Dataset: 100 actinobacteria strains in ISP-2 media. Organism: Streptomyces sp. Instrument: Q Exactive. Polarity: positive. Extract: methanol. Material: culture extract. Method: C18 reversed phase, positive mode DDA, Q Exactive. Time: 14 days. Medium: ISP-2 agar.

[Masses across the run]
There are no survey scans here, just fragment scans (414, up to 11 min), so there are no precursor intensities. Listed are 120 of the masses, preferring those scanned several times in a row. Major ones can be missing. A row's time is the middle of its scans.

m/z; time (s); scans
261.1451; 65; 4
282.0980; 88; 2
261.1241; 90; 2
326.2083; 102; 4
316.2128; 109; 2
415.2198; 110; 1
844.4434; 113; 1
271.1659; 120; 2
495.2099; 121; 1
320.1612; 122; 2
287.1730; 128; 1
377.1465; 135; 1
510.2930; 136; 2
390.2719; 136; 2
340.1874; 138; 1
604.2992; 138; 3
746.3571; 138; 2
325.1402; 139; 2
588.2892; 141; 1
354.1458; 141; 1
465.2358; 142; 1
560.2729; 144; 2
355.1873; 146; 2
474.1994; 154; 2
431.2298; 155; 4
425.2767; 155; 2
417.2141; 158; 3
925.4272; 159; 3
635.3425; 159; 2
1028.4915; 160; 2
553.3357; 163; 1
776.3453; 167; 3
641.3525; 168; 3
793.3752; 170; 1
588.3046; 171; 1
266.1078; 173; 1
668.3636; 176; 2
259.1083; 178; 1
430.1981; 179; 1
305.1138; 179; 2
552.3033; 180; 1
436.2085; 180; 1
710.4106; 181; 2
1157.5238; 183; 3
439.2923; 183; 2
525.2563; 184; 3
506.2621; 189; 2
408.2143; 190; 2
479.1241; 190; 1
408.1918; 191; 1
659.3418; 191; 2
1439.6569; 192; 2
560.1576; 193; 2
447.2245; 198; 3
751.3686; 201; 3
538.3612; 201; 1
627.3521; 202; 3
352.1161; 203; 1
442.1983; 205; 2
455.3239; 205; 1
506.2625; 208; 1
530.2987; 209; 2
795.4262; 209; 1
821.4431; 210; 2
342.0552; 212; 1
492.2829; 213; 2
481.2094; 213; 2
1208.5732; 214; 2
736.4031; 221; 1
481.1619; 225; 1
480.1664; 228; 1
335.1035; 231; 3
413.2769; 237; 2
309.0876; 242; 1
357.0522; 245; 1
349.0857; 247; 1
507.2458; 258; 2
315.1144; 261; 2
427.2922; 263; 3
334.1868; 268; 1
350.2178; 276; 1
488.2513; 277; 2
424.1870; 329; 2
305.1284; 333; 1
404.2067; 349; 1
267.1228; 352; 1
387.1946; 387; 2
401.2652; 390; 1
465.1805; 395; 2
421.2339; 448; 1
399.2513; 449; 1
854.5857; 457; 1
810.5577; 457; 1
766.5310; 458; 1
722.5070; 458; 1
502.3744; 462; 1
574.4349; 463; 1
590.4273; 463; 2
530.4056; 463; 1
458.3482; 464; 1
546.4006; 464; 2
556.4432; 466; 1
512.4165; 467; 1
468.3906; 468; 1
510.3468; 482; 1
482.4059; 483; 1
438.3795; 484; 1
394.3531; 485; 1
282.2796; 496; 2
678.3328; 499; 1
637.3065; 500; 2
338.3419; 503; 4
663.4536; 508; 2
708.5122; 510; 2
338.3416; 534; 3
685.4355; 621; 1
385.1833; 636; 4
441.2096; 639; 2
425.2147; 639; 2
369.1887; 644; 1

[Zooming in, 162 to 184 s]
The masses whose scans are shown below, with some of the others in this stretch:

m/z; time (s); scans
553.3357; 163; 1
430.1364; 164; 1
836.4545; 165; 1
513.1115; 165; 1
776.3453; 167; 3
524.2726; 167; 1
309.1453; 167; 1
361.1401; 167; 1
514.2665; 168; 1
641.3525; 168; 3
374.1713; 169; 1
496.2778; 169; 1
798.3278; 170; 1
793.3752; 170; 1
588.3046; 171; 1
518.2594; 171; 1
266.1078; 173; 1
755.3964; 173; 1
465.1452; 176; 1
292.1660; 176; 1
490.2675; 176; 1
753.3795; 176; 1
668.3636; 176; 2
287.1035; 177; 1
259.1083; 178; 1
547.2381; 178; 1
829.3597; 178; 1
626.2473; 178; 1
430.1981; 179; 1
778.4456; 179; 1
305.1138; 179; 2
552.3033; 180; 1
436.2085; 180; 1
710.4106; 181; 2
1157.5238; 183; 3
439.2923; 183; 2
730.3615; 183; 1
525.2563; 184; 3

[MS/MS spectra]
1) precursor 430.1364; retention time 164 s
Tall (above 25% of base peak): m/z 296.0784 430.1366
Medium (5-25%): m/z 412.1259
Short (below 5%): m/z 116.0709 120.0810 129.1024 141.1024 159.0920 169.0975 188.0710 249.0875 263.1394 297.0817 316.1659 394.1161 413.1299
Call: [M+H]+ of C19H19N5O7; best candidate, uncertain: O=c1[nH]c(=O)c2nc(-c3c[nH]c4ccccc34)c(=O)n(CC(O)C(O)C(O)CO)c2[nH]1. (p = 0.58). Likely class: Pteridines and derivatives.
Ranked candidates for C19H19N5O7 [M+H]+:
  O=c1[nH]c(=O)c2nc(-c3c[nH]c4ccccc34)c(=O)n(CC(O)C(O)C(O)CO)c2[nH]1 0.58
  other 0.42
Fragment ions:
  430.1366: C19H20N5O7+ (precursor)
  412.1259: C19H18N5O6+ (H2O lost)
  296.0784: C14H10N5O3+
  249.0875: C12H13N2O4+
  188.0710: C11H10NO2+
  169.0975: C8H13N2O2+
  129.1024: C6H13N2O+
  120.0810: C8H10N+
  116.0709: C5H10NO2+

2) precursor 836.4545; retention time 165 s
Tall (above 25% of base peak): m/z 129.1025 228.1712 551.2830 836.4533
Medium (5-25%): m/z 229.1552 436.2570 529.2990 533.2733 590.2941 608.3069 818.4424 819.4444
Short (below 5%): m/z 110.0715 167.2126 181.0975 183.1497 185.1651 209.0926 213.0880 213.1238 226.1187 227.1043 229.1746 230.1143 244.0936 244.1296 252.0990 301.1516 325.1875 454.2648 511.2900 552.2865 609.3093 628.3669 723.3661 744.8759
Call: Losses from the precursor: H2O to 818.4424. Fragments with one fitting formula: 129.1025 C6H13N2O+.

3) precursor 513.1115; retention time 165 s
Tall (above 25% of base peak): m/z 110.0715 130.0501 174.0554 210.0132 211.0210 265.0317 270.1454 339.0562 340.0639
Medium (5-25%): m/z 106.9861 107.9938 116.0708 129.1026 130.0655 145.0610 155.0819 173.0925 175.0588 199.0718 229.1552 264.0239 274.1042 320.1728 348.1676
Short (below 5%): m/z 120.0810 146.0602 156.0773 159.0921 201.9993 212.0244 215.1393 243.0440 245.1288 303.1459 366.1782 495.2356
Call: Fragments with one fitting formula: 145.0610 C5H9N2O3+, 130.0655 C9H8N+, 130.0501 C5H8NO3+, 129.1026 C6H13N2O+, 116.0708 C5H10NO2+.

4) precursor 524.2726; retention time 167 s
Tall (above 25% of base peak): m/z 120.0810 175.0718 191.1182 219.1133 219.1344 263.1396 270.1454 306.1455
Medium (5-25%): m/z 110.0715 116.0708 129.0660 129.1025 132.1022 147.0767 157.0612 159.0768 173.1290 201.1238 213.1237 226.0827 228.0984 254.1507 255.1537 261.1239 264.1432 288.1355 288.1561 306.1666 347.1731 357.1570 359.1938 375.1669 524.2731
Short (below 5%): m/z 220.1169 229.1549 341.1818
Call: Tentative composition C24H38N5O8+. (p = 0.58).
Ranked candidates for C24H37N5O8 [M+H]+:
  CC(C)CC(N)C(=O)NC(CO)C(=O)NC(C)C(=O)NC(Cc1ccccc1)C(=O)NC(CO)C(=O)O 0.06
  CCC(C)C(NC(=O)C(C)NC(=O)C(N)Cc1ccccc1)C(=O)NC(CO)C(=O)NC(CO)C(=O)O (in silico) 0.05
  CCC(C)C(NC(=O)C(N)Cc1ccccc1)C(=O)NC(C)C(=O)NC(CO)C(=O)NC(CO)C(=O)O 0.04
  other 0.85
Fragment ions:
  524.2731: C24H38N5O8+ (precursor)
  375.1669: C18H23N4O5+
  357.1570: C20H23NO5+•
  341.1818: C15H25N4O5+
  306.1666: C12H24N3O6+
  306.1455: C15H20N3O4+
  288.1561: C12H22N3O5+
  270.1454: C12H20N3O4+
  263.1396: C14H19N2O3+
  261.1239: C14H17N2O3+
  254.1507: C12H20N3O3+
  229.1549: C11H21N2O3+
  228.0984: C9H14N3O4+
  226.0827: C9H12N3O4+
  219.1344: C9H19N2O4+
  219.1133: C12H15N2O2+
  213.1237: C10H17N2O3+
  201.1238: C9H17N2O3+
  191.1182: C11H15N2O+
  175.0718: C6H11N2O4+
  173.1290: C8H17N2O2+
  159.0768: C6H11N2O3+
  157.0612: C6H9N2O3+
  147.0767: C5H11N2O3+
  132.1022: C6H14NO2+
  129.1025: C6H13N2O+
  129.0660: C5H9N2O2+
  120.0810: C8H10N+
  116.0708: C5H10NO2+
  110.0715: C5H8N3+

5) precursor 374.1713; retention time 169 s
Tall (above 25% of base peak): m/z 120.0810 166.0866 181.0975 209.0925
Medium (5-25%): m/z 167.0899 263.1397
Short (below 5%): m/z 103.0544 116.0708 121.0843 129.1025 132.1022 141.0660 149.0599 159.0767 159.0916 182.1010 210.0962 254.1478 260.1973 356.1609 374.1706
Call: Ion C19H24N3O5+, likely [M+H]+ of C19H23N3O5; structure open. (p = 0.76).
Ranked candidates for C19H23N3O5 [M+H]+:
  O=C1CCC(C(=O)N2CCCC2C(=O)NC(Cc2ccccc2)C(=O)O)N1 (in silico) 0.12
  O=C1CCC(C(=O)NC(Cc2ccccc2)C(=O)N2CCCC2C(=O)O)N1 0.05
  other 0.83
Fragment ions:
  374.1706: C19H24N3O5+ (precursor)
  263.1397: C14H19N2O3+
  209.0925: C10H13N2O3+
  181.0975: C9H13N2O2+
  166.0866: C9H12NO2+
  141.0660: C6H9N2O2+
  129.1025: C6H13N2O+
  120.0810: C8H10N+

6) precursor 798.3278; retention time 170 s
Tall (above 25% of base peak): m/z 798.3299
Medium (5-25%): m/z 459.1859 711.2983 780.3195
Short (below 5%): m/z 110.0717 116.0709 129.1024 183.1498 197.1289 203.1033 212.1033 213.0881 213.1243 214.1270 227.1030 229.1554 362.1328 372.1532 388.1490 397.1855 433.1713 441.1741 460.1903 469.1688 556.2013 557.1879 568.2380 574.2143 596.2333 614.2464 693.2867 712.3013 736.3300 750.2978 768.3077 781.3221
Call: Ion C35H49N7NaO13+, likely [M+Na]+ of C35H49N7O13; structure open. (p = 0.89). Likely class: Polypeptides. Another ion of the same compound would help confirm this.
Fragment ions:
  798.3299: C35H49N7NaO13+ (precursor)
  780.3195: C35H47N7NaO12+ (H2O lost)
  736.3300: C34H47N7NaO10+ (CH2O3 lost)
  129.1024: C6H13N2O+
  116.0709: C5H10NO2+
  110.0717: C5H8N3+

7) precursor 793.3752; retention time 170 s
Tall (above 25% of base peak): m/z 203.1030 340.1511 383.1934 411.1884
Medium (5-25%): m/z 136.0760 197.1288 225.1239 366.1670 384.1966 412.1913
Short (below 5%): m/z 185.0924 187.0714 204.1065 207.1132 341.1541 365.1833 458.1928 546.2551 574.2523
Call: Comes out with scan 6, and together they fit one molecule, C35H49N7O13, as [M+Na]+ there and [M+NH4]+ here. The ion is then C35H53N8O13+.
Fragment ions:
  225.1239: C11H17N2O3+
  197.1288: C10H17N2O2+
  136.0760: C8H10NO+

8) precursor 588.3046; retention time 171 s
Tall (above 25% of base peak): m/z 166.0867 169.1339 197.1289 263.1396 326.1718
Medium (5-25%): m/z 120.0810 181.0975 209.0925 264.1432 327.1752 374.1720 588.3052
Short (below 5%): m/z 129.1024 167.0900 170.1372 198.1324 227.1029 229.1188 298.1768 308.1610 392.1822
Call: [M+H]+ of C29H41N5O8; probably CC(C)C(NC(=O)C1CCCN1)C(=O)NC(CCC(=O)O)C(=O)N1CCCC1C(=O)NC(Cc1ccccc1)C(=O)O or a near isomer. (p = 0.80). Likely class: Polypeptides.
Fragment ions:
  588.3052: C29H42N5O8+ (precursor)
  392.1822: C19H26N3O6+
  374.1720: C19H24N3O5+
  326.1718: C15H24N3O5+
  308.1610: C15H22N3O4+
  298.1768: C14H24N3O4+
  263.1396: C14H19N2O3+
  209.0925: C10H13N2O3+
  197.1289: C10H17N2O2+
  181.0975: C9H13N2O2+
  169.1339: C9H17N2O+
  166.0867: C9H12NO2+
  120.0810: C8H10N+

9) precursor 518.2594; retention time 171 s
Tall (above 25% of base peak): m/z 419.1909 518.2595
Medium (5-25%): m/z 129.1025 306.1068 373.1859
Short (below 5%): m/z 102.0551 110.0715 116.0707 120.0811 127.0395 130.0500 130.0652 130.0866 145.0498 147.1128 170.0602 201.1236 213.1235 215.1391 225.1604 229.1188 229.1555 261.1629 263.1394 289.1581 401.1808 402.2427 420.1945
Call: Ion C23H37N5NaO7+, likely [M+Na]+ of C23H37N5O7; structure open. (p = 0.81).
Ranked candidates for C23H37N5O7 [M+Na]+:
  CC(C)CC(NC(=O)C1CCCN1C(=O)CNC(=O)C1CCC(=O)N1)C(=O)NC(C(=O)O)C(C)C (in silico) 0.06
  CCC(C)C(NC(=O)C1CCCN1C(=O)CNC(=O)C1CCC(=O)N1)C(=O)NC(C(=O)O)C(C)C (in silico) 0.06
  other 0.88
Fragment ions:
  518.2595: C23H37N5NaO7+ (precursor)
  129.1025: C6H13N2O+
  120.0811: C8H10N+
  116.0707: C5H10NO2+
  110.0715: C5H8N3+

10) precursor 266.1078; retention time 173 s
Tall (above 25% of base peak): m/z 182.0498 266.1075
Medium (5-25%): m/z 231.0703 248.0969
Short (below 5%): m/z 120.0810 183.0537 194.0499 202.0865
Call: [M+H]+ of C11H15N5OS, probably CSc1nc(NCC=C(C)CO)c2[nH]cnc2n1. (p = 0.80). Likely class: Imidazopyrimidines.
Ranked candidates for C11H15N5OS [M+H]+:
  CSc1nc(NCC=C(C)CO)c2[nH]cnc2n1 0.80
  other 0.20
Fragment ions:
  266.1075: C11H16N5OS+ (precursor)
  248.0969: C11H14N5S+ (H2O lost)
  231.0703: C11H11N4S+ (H2O + NH3 lost)
  182.0498: C6H8N5S+ (piece *Nc1nc(SC)nc2nc[nH]c12)
  120.0810: C8H10N+

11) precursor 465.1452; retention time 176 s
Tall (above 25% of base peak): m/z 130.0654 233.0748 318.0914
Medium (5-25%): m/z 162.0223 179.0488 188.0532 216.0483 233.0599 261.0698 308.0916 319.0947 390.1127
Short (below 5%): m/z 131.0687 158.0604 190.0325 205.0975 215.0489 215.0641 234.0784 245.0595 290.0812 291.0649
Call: Likely calcium adduct ion: CaC16H31N3O8S+. (p = 0.51)

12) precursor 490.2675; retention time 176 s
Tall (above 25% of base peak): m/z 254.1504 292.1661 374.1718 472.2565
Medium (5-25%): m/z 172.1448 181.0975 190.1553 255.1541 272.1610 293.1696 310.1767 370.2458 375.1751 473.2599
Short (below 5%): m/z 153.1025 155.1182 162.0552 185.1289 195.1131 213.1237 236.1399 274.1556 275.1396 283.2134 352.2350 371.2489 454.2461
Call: Tentative composition C24H36N5O6+. A better scan would help confirm this. (p = 0.84).
Fragment ions:
  472.2565: C24H34N5O5+ (H2O lost)
  374.1718: C19H24N3O5+
  370.2458: C17H32N5O4+
  352.2350: C17H30N5O3+
  310.1767: C15H24N3O4+
  292.1661: C15H22N3O3+
  272.1610: C12H22N3O4+
  254.1504: C12H20N3O3+
  190.1553: C8H20N3O2+
  181.0975: C9H13N2O2+
  172.1448: C8H18N3O+

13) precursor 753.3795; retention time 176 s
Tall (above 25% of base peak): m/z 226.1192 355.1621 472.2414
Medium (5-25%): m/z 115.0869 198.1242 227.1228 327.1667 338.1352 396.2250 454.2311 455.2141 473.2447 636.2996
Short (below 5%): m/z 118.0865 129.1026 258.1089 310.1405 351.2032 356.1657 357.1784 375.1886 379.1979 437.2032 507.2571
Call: Ion C33H53N8O12+, likely [M+H]+ of C33H52N8O12; structure open. (p = 0.80).
Fragment ions:
  226.1192: C10H16N3O3+
  198.1242: C9H16N3O2+
  115.0869: C5H11N2O+

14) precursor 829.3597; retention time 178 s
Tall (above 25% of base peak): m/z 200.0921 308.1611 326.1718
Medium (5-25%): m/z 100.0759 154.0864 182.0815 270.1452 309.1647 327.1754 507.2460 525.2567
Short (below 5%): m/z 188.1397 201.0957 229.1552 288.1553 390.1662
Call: Fragments with one fitting formula: 154.0864 C8H12NO2+, 100.0759 C5H10NO+.

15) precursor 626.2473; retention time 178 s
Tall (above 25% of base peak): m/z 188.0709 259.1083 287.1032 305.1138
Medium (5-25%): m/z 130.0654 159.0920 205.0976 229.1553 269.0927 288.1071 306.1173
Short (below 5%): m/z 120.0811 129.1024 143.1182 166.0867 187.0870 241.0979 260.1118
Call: Tentatively 2-(3-carboxypropanoylamino)-3-indol-3-ylpropanoic acid, O=C(O)CCC(=O)NC(Cc1c[nH]c2ccccc12)C(=O)O or a related isomer (C15H16N2O5, [2M+NH4]+). Another ion of the same compound would help confirm this. (p = 0.64).
Fragment ions:
  305.1138: C15H17N2O5+
  287.1032: C15H15N2O4+
  269.0927: C15H13N2O3+
  259.1083: C14H15N2O3+
  241.0979: C14H13N2O2+
  229.1553: C11H21N2O3+
  205.0976: C11H13N2O2+
  188.0709: C11H10NO2+
  187.0870: C11H11N2O+
  159.0920: C10H11N2+
  130.0654: C9H8N+

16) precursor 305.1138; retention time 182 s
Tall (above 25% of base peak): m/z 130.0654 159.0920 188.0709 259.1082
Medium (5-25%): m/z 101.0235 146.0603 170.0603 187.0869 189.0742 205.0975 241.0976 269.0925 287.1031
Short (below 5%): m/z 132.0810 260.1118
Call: Elutes with scan 15, and the two masses fit one molecule, C15H16N2O5, as [2M+NH4]+ there and [M+H]+ here. 2-(3-carboxypropanoylamino)-3-indol-3-ylpropanoic acid, C15H16N2O5, [M+H]+, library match (level 2). SMILES O=C(O)CCC(=O)NC(Cc1c[nH]c2ccccc12)C(=O)O Regioisomers cannot be ruled out by MS2. Class: Organic acids and derivatives / Carboxylic acids and derivatives.
Fragment ions:
  287.1031: C15H15N2O4+ (H2O lost)
  269.0925: C15H13N2O3+ (2 H2O lost)
  259.1082: C14H15N2O3+ (CH2O2 lost)
  241.0976: C14H13N2O2+ (CH2O2 + H2O lost)
  205.0975: C11H13N2O2+ (piece *NC(Cc1c[nH]c2ccccc12)C(=O)O)
  188.0709: C11H10NO2+ (piece *C(Cc1c[nH]c2ccccc12)C(=O)O)
  187.0869: C11H11N2O+
  170.0603: C11H8NO+
  159.0920: C10H11N2+ tryptophan immonium
  146.0603: C9H8NO+
  132.0810: C9H10N+ (piece *Cc1c[nH]c2ccccc12)
  130.0654: C9H8N+ indolylmethyl (quinolinium)
  101.0235: C4H5O3+ (piece *C(=O)CCC(=O)O)

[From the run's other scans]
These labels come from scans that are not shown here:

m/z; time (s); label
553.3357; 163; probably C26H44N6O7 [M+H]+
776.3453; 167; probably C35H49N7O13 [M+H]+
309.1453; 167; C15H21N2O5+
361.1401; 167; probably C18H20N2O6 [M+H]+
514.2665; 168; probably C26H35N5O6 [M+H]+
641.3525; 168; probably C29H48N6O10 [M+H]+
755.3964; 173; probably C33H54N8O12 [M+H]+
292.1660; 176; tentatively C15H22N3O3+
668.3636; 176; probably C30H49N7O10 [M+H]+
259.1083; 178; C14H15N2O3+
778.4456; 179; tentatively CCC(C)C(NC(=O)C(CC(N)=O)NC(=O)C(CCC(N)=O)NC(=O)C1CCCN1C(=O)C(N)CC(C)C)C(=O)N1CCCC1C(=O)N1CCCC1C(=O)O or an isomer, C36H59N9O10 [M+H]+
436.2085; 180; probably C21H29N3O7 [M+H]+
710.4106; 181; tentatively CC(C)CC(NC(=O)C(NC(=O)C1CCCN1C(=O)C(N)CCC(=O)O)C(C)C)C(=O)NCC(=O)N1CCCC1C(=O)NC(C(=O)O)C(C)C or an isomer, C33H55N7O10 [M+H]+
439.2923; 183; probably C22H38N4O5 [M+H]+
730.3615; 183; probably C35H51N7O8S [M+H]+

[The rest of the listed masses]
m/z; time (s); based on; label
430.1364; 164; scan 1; tentatively O=c1[nH]c(=O)c2nc(-c3c[nH]c4ccccc34)c(=O)n(CC(O)C(O)C(O)CO)c2[nH]1, C19H19N5O7 [M+H]+
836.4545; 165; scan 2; unlabelled
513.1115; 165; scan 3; unlabelled
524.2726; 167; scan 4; tentatively C24H38N5O8+
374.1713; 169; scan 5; probably C19H23N3O5 [M+H]+
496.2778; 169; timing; probably [M+H]+ of the molecule that gives 518.2594 (C23H37N5O7)
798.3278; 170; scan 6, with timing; probably [M+Na]+ of the molecule that gives 793.3752 (C35H49N7O13)
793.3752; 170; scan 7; probably C35H49N7O13 [M+NH4]+
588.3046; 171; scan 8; likely CC(C)C(NC(=O)C1CCCN1)C(=O)NC(CCC(=O)O)C(=O)N1CCCC1C(=O)NC(Cc1ccccc1)C(=O)O or an isomer, C29H41N5O8 [M+H]+
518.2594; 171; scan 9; probably C23H37N5O7 [M+Na]+
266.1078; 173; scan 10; likely CSc1nc(NCC=C(C)CO)c2[nH]cnc2n1, C11H15N5OS [M+H]+
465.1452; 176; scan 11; probably a calcium adduct ion
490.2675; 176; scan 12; tentatively C24H36N5O6+
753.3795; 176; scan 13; probably C33H52N8O12 [M+H]+
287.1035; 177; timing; probably [M+H-H2O]+ of the molecule that gives 305.1138 (C15H16N2O5)
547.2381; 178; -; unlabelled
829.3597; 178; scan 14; unlabelled
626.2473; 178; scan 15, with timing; probably [2M+NH4]+ of the molecule that gives 305.1138 (C15H16N2O5)
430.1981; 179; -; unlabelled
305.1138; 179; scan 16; putatively 2-(3-carboxypropanoylamino)-3-indol-3-ylpropanoic acid, C15H16N2O5 [M+H]+
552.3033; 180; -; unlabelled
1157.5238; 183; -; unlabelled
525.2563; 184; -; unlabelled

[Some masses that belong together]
- At 170 s, 2 masses probably come from one molecule, C35H49N7O13: 793.3752 [M+NH4]+ and 798.3278 [M+Na]+.
- At 171 s, 2 masses probably come from one molecule, C23H37N5O7: 518.2594 [M+Na]+ and 496.2778 [M+H]+.
- At 179 s, 3 masses probably come from one molecule, putatively 2-(3-carboxypropanoylamino)-3-indol-3-ylpropanoic acid (C15H16N2O5): 305.1138 [M+H]+, 287.1035 [M+H-H2O]+ and 626.2473 [2M+NH4]+.